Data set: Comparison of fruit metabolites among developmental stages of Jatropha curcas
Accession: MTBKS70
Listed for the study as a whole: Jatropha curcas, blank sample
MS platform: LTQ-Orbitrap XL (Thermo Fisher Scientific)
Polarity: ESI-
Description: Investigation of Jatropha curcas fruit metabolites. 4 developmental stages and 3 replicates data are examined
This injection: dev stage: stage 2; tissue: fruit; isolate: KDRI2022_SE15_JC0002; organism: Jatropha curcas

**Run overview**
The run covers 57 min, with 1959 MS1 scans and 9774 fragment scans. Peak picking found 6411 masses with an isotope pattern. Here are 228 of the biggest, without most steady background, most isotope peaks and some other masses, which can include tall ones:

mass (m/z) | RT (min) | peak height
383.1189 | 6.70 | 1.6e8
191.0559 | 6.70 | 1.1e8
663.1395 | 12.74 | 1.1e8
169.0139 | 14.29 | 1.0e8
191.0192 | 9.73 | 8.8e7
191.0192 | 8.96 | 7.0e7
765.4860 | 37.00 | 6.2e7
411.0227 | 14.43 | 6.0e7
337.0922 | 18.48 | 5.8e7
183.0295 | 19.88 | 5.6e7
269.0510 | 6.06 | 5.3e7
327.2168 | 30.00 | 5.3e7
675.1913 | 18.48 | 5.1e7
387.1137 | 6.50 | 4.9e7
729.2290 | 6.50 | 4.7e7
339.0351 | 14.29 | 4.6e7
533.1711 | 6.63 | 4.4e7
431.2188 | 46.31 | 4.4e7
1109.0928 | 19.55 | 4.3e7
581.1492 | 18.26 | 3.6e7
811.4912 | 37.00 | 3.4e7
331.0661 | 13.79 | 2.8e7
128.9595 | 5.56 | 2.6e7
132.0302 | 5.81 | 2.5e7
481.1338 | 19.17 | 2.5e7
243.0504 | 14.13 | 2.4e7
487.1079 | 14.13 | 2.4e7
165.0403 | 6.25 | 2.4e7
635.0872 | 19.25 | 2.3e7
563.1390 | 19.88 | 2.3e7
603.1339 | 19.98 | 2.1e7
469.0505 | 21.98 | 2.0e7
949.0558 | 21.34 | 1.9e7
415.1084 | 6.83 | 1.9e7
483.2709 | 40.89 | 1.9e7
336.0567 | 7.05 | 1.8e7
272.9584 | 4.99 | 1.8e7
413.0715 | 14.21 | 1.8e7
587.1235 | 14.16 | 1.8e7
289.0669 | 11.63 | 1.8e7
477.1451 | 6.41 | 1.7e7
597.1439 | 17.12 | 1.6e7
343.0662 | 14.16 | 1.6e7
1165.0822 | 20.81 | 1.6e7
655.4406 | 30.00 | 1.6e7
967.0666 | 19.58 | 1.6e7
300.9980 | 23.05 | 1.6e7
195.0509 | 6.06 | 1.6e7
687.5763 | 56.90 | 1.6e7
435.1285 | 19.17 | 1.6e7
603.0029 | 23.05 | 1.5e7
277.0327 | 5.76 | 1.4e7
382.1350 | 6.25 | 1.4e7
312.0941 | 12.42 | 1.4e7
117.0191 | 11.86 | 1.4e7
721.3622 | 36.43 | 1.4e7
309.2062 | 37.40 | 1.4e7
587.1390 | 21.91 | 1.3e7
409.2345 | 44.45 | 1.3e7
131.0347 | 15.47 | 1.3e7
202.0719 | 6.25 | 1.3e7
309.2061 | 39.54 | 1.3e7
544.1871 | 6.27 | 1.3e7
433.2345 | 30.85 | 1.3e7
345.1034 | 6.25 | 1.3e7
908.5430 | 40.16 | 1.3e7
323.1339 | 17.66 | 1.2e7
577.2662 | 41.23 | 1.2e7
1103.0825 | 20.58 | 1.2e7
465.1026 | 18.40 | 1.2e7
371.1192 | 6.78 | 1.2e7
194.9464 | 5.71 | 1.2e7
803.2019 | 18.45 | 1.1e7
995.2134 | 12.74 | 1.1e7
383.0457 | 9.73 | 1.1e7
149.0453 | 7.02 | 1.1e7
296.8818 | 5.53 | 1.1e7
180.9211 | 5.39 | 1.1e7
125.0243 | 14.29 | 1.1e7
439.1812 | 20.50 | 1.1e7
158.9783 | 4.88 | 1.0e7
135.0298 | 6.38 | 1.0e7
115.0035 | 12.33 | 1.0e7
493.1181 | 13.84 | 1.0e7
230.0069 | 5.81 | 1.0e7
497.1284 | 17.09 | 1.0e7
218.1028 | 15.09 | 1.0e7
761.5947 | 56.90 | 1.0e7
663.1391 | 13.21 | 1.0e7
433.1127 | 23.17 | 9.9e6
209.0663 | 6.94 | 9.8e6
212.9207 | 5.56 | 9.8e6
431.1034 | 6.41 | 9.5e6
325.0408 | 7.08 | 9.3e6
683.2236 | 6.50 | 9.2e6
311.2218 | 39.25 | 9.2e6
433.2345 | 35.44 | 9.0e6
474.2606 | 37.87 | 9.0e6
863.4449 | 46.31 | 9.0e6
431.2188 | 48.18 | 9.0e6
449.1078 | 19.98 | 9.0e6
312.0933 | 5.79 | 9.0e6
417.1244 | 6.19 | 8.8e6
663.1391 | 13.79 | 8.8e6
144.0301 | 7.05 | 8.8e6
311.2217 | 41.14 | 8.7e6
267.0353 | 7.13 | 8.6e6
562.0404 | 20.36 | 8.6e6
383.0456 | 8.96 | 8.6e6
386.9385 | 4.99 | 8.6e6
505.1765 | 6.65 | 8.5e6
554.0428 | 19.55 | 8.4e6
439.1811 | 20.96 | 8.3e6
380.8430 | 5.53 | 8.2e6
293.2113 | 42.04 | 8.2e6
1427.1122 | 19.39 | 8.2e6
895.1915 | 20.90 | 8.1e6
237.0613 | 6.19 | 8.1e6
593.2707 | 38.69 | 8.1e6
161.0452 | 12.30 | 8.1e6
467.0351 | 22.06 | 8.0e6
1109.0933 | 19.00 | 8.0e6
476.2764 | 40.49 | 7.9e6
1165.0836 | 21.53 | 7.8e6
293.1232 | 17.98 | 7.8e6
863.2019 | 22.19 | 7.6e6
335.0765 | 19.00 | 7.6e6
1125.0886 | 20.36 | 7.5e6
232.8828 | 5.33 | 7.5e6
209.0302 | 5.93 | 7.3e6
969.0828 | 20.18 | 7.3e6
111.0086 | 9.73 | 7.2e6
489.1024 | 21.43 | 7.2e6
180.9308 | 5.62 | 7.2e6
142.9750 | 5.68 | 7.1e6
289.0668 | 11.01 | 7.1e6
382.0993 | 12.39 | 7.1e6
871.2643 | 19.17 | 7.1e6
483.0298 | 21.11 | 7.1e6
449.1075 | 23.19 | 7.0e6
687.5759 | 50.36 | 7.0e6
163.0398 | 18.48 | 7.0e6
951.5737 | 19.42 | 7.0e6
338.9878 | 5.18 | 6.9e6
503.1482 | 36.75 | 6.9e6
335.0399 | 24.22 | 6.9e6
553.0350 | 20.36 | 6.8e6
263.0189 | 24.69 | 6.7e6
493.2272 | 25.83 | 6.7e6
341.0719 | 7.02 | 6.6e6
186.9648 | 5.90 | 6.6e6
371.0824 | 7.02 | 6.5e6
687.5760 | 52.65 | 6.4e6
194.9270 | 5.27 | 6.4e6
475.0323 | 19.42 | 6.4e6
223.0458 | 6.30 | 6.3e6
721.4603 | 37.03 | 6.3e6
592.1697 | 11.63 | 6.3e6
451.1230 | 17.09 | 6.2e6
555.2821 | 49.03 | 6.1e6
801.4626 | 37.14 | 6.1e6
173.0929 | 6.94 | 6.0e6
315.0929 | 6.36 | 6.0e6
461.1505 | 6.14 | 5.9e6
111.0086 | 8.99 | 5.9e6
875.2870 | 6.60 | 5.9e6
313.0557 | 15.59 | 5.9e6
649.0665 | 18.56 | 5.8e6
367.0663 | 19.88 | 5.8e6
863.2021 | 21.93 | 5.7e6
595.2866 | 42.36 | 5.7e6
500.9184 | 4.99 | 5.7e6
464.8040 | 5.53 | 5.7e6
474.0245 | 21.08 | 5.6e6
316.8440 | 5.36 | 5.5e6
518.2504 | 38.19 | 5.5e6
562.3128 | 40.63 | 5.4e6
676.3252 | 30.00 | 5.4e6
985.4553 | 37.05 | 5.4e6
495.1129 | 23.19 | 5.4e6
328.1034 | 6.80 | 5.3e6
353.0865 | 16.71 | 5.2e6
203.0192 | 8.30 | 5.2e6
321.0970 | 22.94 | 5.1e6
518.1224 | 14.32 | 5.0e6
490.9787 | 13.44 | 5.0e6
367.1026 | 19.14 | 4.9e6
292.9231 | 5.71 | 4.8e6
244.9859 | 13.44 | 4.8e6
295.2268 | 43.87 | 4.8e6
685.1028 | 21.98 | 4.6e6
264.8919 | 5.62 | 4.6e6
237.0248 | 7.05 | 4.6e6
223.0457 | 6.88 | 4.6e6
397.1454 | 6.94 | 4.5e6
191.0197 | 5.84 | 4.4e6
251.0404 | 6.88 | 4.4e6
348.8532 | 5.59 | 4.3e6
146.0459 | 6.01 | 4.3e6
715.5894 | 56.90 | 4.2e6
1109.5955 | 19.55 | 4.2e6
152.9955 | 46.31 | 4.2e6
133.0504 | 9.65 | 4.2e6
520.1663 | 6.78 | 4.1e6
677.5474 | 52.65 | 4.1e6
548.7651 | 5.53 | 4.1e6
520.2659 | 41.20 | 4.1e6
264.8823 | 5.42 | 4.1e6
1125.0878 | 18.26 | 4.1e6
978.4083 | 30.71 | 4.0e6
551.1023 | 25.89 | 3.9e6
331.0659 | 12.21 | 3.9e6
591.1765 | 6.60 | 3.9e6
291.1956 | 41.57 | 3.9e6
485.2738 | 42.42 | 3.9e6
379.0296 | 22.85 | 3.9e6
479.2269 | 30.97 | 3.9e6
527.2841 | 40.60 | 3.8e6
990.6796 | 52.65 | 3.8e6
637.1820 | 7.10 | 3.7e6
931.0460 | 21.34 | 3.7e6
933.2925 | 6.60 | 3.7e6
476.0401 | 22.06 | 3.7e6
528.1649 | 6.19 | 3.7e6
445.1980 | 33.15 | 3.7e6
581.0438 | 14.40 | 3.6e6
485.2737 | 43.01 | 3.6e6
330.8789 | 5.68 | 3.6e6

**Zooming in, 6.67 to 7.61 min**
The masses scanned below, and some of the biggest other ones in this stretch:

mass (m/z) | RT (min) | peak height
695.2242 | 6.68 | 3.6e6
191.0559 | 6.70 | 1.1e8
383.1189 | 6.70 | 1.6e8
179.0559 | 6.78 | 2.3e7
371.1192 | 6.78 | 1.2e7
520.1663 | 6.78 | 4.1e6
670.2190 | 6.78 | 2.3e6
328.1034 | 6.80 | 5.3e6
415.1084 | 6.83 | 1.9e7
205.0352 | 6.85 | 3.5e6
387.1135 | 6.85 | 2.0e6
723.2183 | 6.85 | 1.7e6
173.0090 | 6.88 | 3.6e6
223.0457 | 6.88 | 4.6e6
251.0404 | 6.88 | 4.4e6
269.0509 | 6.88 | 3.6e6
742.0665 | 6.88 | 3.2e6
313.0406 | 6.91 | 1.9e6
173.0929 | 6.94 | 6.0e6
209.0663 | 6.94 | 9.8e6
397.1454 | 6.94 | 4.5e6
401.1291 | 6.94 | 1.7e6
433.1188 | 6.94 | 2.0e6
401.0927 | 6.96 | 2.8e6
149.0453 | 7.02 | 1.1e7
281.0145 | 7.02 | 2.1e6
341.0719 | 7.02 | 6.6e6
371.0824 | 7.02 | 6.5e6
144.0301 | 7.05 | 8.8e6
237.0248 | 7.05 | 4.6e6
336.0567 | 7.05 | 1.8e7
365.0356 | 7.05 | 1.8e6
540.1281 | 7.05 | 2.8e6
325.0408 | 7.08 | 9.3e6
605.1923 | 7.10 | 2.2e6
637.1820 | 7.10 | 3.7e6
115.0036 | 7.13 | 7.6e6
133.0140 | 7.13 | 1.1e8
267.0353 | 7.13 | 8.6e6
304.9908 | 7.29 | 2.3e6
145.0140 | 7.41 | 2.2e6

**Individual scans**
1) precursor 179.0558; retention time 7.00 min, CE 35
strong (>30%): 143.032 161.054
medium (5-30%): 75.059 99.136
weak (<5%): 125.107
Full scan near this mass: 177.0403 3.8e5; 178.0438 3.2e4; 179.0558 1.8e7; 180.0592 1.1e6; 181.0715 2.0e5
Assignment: Ion formula probably C6H11O6-. This scan alone may not settle the call.

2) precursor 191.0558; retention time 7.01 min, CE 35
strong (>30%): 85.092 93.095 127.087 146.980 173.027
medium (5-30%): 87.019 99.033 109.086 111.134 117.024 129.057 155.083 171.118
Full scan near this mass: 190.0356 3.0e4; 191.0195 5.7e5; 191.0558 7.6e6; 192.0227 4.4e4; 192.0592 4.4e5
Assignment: Ion formula probably C7H11O6-. This scan alone may not settle the call. Much of the strong signal is not assigned to this ion.

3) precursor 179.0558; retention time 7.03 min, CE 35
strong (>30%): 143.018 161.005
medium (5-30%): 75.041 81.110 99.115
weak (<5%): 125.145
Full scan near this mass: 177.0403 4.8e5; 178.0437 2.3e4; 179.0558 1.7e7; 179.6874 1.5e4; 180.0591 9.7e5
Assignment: Ion formula probably C6H11O6-. This scan alone may not settle the call. Much of the strong signal is not assigned to this ion.

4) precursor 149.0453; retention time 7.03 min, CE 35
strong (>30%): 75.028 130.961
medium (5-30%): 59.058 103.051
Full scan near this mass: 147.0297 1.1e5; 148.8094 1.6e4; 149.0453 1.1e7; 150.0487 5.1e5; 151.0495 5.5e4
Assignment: Ion formula probably C5H9O5-. Much of the strong signal is not assigned to this ion.

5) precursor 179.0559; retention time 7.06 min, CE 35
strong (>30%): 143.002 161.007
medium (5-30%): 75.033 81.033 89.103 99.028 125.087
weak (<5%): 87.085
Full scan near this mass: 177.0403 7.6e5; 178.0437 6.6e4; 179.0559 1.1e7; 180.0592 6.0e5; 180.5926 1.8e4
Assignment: Ion formula probably C6H11O6-. This scan alone may not settle the call. Much of the strong signal is not assigned to this ion.

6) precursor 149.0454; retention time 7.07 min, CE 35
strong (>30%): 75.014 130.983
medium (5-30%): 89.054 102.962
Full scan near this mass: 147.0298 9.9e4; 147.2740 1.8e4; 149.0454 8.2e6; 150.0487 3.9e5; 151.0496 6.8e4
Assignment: Ion formula probably C5H9O5-. This scan alone may not settle the call. Much of the strong signal is not assigned to this ion.

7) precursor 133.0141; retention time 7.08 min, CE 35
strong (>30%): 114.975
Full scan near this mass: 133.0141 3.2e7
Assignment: Ion formula probably C4H5O5-. This scan alone may not settle the call. Much of the strong signal is not assigned to this ion.

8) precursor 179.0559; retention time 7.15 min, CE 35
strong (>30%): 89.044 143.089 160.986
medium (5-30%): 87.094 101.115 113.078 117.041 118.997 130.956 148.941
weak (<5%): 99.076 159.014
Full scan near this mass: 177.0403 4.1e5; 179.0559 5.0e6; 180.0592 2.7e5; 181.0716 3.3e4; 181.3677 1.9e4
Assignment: Ion formula probably C6H11O6-. This scan alone may not settle the call. Much of the strong signal is not assigned to this ion.

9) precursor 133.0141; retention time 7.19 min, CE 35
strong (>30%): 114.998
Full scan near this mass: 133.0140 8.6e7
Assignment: Reads as inorganic or metal-containing ion. This scan alone may not settle the call. (p = 0.77)

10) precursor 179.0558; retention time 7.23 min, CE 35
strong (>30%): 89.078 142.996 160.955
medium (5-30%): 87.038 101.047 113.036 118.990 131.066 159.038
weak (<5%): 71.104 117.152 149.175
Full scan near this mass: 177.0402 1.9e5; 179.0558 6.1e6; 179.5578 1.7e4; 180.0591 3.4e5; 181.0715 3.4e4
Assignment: Ion formula probably C6H11O6-. This ion alone may not settle the call. Much of the strong signal is not assigned to this ion.

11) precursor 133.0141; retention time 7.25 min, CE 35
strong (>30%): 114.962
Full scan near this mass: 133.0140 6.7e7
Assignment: Ion formula probably C4H5O5-. This scan alone may not settle the call. Much of the strong signal is not assigned to this ion.

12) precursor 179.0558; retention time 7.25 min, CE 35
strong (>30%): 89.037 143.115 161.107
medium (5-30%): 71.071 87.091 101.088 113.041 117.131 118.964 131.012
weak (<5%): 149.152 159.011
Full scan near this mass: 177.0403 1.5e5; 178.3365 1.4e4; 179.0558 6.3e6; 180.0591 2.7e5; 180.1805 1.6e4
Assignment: Ion formula probably C6H11O6-. This ion alone may not settle the call. Much of the strong signal is not assigned to this ion.

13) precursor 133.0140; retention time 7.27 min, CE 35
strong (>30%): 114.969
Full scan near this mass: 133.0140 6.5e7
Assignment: Ion formula probably C4H5O5-. Much of the strong signal is not assigned to this ion.

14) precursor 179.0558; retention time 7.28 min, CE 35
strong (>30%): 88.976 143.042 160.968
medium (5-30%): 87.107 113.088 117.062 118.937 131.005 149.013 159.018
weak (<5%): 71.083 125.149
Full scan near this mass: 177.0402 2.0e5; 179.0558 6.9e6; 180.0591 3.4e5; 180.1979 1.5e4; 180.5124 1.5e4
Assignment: Ion formula probably C6H11O6-. This ion alone may not settle the call. Much of the strong signal is not assigned to this ion.

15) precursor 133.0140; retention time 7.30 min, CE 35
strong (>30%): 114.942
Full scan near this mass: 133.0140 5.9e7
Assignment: Ion formula probably C4H5O5-. This scan alone may not settle the call. Much of the strong signal is not assigned to this ion.

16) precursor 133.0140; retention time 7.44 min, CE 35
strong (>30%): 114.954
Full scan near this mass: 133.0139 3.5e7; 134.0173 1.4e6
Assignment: Reads as inorganic or metal-containing ion. This scan alone may not settle the call. (p = 0.78)

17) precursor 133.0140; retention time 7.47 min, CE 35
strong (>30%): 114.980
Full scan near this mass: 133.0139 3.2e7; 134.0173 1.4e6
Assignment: Ion formula probably C4H5O5-. This scan alone may not settle the call. Much of the strong signal is not assigned to this ion.

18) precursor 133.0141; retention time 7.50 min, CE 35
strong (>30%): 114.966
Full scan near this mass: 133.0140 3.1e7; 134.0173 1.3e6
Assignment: Reads as inorganic or metal-containing ion. (p = 0.80)

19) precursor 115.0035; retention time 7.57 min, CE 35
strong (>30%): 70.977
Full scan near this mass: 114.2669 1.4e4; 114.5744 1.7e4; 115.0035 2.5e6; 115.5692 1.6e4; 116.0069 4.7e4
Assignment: Ion formula probably C4H3O4-. This ion alone may not settle the call. Much of the strong signal is not assigned to this ion.

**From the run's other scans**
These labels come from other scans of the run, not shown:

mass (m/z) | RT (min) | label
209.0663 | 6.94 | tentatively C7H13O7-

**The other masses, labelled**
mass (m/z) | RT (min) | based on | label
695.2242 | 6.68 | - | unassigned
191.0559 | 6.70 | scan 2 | tentatively C7H11O6- (the spectrum may be mixed)
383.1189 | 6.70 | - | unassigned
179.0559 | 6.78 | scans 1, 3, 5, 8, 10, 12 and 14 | tentatively C6H11O6-
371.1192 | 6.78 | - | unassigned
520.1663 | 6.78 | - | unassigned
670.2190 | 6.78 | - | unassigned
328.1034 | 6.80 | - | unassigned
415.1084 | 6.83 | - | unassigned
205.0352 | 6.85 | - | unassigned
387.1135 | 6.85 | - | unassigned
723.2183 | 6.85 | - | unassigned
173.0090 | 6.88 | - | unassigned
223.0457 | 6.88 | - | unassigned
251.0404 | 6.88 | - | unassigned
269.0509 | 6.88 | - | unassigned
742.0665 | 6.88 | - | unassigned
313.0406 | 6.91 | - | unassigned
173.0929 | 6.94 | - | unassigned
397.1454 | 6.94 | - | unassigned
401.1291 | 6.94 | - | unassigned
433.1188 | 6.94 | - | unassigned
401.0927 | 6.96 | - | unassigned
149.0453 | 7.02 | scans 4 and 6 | tentatively C5H9O5- (the spectrum may be mixed)
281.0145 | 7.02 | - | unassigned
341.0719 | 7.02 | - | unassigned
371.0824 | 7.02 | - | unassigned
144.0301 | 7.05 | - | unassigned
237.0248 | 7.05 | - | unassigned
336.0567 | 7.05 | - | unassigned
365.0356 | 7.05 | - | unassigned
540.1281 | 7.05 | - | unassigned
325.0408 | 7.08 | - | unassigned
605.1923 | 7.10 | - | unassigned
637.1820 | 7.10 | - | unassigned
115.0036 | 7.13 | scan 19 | tentatively C4H3O4- (the spectrum may be mixed)
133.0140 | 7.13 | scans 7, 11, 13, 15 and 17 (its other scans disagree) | tentatively C4H5O5- (the spectrum may be mixed)
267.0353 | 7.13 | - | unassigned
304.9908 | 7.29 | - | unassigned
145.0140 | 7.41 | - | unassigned